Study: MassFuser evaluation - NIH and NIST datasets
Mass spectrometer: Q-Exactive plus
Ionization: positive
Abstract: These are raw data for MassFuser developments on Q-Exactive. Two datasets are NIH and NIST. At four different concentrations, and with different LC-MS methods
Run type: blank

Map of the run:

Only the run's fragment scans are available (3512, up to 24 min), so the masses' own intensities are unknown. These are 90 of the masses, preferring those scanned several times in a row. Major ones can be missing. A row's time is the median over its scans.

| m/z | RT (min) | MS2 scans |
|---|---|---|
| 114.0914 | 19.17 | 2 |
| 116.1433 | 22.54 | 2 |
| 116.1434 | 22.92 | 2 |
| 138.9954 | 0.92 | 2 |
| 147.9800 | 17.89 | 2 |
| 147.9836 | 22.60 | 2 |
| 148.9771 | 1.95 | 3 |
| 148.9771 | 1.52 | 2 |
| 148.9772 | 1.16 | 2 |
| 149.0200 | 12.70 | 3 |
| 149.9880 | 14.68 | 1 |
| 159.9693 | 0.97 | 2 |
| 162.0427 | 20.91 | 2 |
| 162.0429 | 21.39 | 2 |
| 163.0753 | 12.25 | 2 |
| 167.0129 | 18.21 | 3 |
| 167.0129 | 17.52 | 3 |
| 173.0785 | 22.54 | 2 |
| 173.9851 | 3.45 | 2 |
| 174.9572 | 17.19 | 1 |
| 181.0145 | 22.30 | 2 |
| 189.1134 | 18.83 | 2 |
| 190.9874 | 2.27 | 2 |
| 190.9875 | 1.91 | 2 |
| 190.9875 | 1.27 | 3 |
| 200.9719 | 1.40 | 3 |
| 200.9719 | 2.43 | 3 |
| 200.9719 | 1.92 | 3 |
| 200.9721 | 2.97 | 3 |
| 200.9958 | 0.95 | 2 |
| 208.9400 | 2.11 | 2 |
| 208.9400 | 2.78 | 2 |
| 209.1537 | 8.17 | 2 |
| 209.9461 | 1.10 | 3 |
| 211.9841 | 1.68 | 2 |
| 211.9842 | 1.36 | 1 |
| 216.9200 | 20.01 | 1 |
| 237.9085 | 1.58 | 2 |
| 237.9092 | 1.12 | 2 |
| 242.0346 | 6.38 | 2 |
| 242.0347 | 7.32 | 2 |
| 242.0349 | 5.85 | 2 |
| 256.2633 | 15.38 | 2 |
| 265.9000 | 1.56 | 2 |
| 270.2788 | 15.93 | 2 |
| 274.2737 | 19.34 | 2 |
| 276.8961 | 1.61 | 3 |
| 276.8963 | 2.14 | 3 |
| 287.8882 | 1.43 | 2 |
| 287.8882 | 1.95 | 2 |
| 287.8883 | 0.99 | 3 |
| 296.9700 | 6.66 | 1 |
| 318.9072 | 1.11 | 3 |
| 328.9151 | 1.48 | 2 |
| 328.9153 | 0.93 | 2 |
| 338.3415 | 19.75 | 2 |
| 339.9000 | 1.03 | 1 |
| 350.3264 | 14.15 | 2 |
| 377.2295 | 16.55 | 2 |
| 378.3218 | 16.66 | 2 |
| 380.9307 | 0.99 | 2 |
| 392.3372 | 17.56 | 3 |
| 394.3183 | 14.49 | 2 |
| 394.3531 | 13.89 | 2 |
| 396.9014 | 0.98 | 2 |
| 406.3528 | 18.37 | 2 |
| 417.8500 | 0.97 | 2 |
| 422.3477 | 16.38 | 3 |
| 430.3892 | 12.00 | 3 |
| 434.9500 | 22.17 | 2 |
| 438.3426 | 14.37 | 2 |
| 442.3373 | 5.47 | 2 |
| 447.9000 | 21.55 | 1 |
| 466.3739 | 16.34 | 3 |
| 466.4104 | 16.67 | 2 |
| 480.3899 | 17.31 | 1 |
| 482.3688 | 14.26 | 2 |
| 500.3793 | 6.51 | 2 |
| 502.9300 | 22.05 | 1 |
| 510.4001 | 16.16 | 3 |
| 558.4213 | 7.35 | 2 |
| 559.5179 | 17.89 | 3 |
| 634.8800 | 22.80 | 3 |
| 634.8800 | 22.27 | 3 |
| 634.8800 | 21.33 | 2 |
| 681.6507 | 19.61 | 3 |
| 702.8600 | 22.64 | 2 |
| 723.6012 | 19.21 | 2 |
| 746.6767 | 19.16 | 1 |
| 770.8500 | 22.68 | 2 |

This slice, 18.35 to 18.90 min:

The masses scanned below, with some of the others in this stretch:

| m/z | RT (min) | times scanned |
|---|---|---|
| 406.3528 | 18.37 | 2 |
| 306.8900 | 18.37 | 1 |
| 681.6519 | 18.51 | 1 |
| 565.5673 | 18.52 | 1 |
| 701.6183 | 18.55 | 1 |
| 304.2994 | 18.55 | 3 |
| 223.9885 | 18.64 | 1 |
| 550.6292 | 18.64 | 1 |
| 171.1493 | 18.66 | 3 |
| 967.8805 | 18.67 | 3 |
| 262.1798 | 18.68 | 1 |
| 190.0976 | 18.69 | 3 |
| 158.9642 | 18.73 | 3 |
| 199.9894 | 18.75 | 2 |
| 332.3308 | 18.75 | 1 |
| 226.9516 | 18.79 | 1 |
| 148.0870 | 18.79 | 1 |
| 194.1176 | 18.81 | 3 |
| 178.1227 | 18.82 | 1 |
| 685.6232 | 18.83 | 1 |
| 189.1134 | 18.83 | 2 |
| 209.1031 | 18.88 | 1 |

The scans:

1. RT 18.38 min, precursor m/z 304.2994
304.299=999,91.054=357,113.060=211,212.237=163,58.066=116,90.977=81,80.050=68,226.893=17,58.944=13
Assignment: [M]+ of C21H38N: Benzododecinium, CCCCCCCCCCCC[N+](C)(C)Cc1ccccc1, or an isomer much like it. Confidence 0.99. Class: Benzene and substituted derivatives.
Fragment ions: m/z 58.066 C3H8N+ | m/z 80.050 C5H6N+ | m/z 91.054 C7H7+ | m/z 212.237 C14H30N+ (loss of C7H8) | m/z 304.299 precursor

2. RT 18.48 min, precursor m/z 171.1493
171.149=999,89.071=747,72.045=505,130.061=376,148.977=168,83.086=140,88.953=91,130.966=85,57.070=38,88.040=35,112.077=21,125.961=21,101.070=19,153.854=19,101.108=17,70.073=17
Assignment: [M+H]+ of C9H18N2O, probably 3-Cyclohexyl-1,1-dimethylurea, CN(C)C(=O)NC1CCCCC1. Confidence 0.74.
Fragment ions: m/z 57.070 C4H9+ (loss of C5H10N2O) | m/z 72.045 C3H6NO+ (loss of C6H13N) | m/z 83.086 C6H11+ from *C1CCCCC1 | m/z 89.071 C3H9N2O+ (loss of C6H10) | m/z 171.149 precursor
Possible structures for C9H18N2O [M+H]+ (probability): 3-Cyclohexyl-1,1-dimethylurea, CN(C)C(=O)NC1CCCCC1 0.74 | not listed 0.26

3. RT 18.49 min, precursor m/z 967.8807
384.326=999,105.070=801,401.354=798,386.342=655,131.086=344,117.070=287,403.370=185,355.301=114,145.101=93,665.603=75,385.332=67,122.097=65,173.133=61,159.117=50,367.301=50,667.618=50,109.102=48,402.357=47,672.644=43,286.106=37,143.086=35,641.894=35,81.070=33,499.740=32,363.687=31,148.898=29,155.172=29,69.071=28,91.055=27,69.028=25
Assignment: Unassigned.

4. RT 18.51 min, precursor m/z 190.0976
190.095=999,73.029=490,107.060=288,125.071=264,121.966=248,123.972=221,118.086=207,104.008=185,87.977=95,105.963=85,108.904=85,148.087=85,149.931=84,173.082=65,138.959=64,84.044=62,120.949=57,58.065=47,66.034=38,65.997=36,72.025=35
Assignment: Neutral losses: C2H2O to 148.087.

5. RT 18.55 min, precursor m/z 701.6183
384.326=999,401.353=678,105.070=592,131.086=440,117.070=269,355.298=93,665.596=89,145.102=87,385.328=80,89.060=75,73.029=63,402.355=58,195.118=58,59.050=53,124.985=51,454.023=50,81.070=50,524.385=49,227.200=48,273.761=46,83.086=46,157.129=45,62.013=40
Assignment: Ion formula probably C44H81N2O4+. Confidence 0.64.
Fragment ions: m/z 59.050 C3H7O+ | m/z 73.029 C3H5O2+ | m/z 81.070 C6H9+ | m/z 83.086 C6H11+ | m/z 105.070 C8H9+ | m/z 117.070 C9H9+ | m/z 131.086 C10H11+ | m/z 145.102 C11H13+ | m/z 195.118 C15H15+ | m/z 227.200 C14H27O2+ | m/z 384.326 C26H42NO+ | m/z 401.353 C26H45N2O+ | m/z 665.596 C44H77N2O2+ (loss of 2 H2O)
Possible structures for C44H80N2O4 [M+H]+ (probability): CCCCCCC(O)CCCCCCCCCCC(=O)NCc1cccc(CNC(=O)CCCCCCCCCCC(O)CCCCCC)c1 0.32 | CCCCCCC(O)CCCCCCCCCCC(=O)NCc1ccc(CNC(=O)CCCCCCCCCCC(O)CCCCCC)cc1 0.08 | CCC(O)CCCCCCCCCCCCCCC(=O)NCc1cccc(CNC(=O)CCCCCCCCCCCCCCC(O)CC)c1 0.03 | CCCC(O)CCCCCCCCCCCCCC(=O)NCc1cccc(CNC(=O)CCCCCCCCCCCCCC(O)CCC)c1 0.03 | not listed 0.54

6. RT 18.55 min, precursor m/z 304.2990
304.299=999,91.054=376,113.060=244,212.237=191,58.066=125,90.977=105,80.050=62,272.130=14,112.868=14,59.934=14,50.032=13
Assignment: [M]+ of C21H38N: Benzododecinium, CCCCCCCCCCCC[N+](C)(C)Cc1ccccc1, or an isomer much like it. Confidence 0.99. Class: Benzene and substituted derivatives.
Fragment ions: m/z 58.066 C3H8N+ | m/z 80.050 C5H6N+ | m/z 91.054 C7H7+ | m/z 212.237 C14H30N+ (loss of C7H8) | m/z 304.299 precursor

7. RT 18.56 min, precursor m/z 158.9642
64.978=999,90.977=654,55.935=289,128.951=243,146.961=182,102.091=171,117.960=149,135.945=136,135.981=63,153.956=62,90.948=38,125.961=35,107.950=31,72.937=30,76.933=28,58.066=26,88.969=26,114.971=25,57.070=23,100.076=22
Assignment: Likely salt cluster ion. Confidence 0.80.

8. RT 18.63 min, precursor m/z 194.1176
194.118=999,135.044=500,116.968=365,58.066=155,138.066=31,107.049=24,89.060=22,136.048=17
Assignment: The ion is C11H16NO2+. Confidence 0.99.
Fragment ions: m/z 58.066 C3H8N+ (loss of C8H8O2) | m/z 107.049 C7H7O+ (loss of C4H9NO) | m/z 135.044 C8H7O2+ (loss of C3H9N) | m/z 194.118 precursor
Possible structures (probability): (3-carboxyphenyl)methyl-trimethylazanium, C[N+](C)(C)Cc1cccc(C(=O)O)c1 as [M]+ 0.18 | (4-carboxyphenyl)methyl-trimethylazanium, C[N+](C)(C)Cc1ccc(C(=O)O)cc1 as [M]+ 0.18 | 1,3-Benzodioxolylbutanamine, CCC(N)Cc1ccc2c(c1)OCO2 as [M+H]+ 0.05 | not listed 0.59

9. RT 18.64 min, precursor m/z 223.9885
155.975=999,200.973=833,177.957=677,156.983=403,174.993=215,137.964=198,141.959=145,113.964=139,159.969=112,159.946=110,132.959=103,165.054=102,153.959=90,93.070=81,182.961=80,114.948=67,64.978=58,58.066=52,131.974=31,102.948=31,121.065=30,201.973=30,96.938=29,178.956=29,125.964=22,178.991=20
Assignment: Likely inorganic or metal-containing ion. Confidence 0.80.

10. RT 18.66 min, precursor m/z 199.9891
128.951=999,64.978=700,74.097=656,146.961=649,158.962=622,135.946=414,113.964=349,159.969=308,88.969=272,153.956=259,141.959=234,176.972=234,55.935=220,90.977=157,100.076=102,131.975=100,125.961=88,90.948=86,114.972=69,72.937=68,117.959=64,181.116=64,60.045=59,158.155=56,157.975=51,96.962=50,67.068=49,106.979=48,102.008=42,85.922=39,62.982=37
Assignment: Likely inorganic or metal-containing ion. Confidence 0.80.

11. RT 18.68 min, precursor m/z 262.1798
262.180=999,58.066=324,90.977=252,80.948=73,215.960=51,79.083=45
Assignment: Ion formula probably C16H24NO2+. This scan alone may not settle the call.

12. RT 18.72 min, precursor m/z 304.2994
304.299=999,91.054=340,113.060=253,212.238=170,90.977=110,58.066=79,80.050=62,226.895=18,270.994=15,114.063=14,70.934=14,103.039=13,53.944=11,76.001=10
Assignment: [M]+ of C21H38N: Benzododecinium, CCCCCCCCCCCC[N+](C)(C)Cc1ccccc1, or an isomer much like it. Confidence 0.98. Class: Benzene and substituted derivatives.
Fragment ions: m/z 58.066 C3H8N+ | m/z 80.050 C5H6N+ | m/z 91.054 C7H7+ | m/z 212.238 C14H30N+ (loss of C7H8) | m/z 304.299 precursor

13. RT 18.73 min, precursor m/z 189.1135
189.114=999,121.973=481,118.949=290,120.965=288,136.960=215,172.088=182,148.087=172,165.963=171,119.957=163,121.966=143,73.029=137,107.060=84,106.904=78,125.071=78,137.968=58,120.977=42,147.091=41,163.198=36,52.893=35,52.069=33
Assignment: Ion formula probably C10H13N4+. This scan alone may not settle the call. Much of the strong signal is not assigned to this ion.

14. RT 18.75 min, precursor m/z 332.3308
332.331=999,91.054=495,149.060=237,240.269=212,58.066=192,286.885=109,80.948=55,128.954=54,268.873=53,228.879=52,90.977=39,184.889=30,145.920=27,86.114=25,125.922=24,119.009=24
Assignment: [M]+ of C23H42N: Benzyl-dimethyl-tetradecylammonium, CCCCCCCCCCCCCC[N+](C)(C)Cc1ccccc1, or an isomer much like it. Confidence 0.93. Class: Benzene and substituted derivatives.
Fragment ions: m/z 58.066 C3H8N+ | m/z 91.054 C7H7+ | m/z 240.269 C16H34N+ (loss of C7H8) | m/z 332.331 precursor

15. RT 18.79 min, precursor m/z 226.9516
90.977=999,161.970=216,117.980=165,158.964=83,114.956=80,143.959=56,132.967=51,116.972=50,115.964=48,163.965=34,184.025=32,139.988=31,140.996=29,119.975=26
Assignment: Likely salt cluster ion. Confidence 0.80.

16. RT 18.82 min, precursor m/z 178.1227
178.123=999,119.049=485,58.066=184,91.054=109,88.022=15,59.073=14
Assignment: The ion is C11H16NO+. Confidence 1.00. Class: Benzene and substituted derivatives.
Fragment ions: m/z 58.066 C3H8N+ (loss of C8H8O) | m/z 91.054 C7H7+ (loss of C4H9NO) | m/z 119.049 C8H7O+ (loss of C3H9N) | m/z 178.123 precursor
Possible structures for C11H16NO [M]+ (probability): (3-formylphenyl)methyl-trimethylazanium, C[N+](C)(C)Cc1cccc(C=O)c1 0.34 | (2-formylphenyl)methyl-trimethylazanium, C[N+](C)(C)Cc1ccccc1C=O 0.27 | trimethyl(phenacyl)azanium, C[N+](C)(C)CC(=O)c1ccccc1 0.16 | (4-formylphenyl)methyl-trimethylazanium, C[N+](C)(C)Cc1ccc(C=O)cc1 0.04 | not listed 0.19

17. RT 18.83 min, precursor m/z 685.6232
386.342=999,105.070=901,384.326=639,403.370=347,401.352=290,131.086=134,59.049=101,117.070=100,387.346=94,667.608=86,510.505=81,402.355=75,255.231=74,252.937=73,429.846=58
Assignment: C44H81N2O3+; most likely C44H80N2O3 as [M+H]+. No structure assigned. Confidence 0.83. Class: Fatty Acyls.
Fragment ions: m/z 59.049 C3H7O+ | m/z 105.070 C8H9+ | m/z 117.070 C9H9+ | m/z 131.086 C10H11+ | m/z 255.231 C16H31O2+ | m/z 384.326 C26H42NO+ | m/z 386.342 C26H44NO+ | m/z 401.352 C26H45N2O+ | m/z 403.370 C26H47N2O+ | m/z 510.505 C36H64N+ (loss of C8H17NO3)

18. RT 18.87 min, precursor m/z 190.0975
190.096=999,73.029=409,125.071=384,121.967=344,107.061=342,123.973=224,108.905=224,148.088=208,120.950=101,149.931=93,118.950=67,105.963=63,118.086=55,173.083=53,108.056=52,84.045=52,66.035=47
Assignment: No confident match or formula.

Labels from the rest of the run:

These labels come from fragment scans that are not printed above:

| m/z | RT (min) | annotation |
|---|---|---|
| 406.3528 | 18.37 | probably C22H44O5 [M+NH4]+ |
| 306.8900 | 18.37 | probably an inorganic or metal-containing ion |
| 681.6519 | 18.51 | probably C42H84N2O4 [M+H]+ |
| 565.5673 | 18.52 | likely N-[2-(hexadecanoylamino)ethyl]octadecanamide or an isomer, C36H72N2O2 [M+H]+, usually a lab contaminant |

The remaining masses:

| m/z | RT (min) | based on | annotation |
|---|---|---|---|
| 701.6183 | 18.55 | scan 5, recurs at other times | tentatively C44H81N2O4+ (perhaps background, or a peak's tail) |
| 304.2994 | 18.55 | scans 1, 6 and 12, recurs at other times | Benzododecinium or an isomer, C21H38N [M]+, usually a lab contaminant (perhaps background, or a peak's tail) |
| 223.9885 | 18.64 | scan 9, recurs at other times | probably an inorganic or metal-containing ion (perhaps background, or a peak's tail) |
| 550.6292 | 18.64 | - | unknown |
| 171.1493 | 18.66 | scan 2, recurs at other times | likely 3-Cyclohexyl-1,1-dimethylurea, C9H18N2O [M+H]+ (perhaps background, or a peak's tail) |
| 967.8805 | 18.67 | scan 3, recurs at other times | unknown (perhaps background, or a peak's tail) |
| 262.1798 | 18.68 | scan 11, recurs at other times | tentatively C16H24NO2+ (perhaps background, or a peak's tail) |
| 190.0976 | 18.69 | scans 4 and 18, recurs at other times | unknown (perhaps background, or a peak's tail) |
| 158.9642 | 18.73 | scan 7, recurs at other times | probably a salt cluster ion (perhaps background, or a peak's tail) |
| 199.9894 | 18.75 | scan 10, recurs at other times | probably an inorganic or metal-containing ion (perhaps background, or a peak's tail) |
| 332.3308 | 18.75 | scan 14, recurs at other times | Benzyl-dimethyl-tetradecylammonium or an isomer, C23H42N [M]+, usually a lab contaminant (perhaps background, or a peak's tail) |
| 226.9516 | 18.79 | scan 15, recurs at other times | probably a salt cluster ion (perhaps background, or a peak's tail) |
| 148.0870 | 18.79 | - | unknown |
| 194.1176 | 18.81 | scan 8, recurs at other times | C11H16NO2+ (perhaps background, or a peak's tail) |
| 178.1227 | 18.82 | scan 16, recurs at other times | C11H16NO+ (perhaps background, or a peak's tail) |
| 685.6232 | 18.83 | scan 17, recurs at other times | probably C44H80N2O3 [M+H]+ (perhaps background, or a peak's tail) |
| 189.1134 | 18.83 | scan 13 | tentatively C10H13N4+ (the spectrum may be mixed) |
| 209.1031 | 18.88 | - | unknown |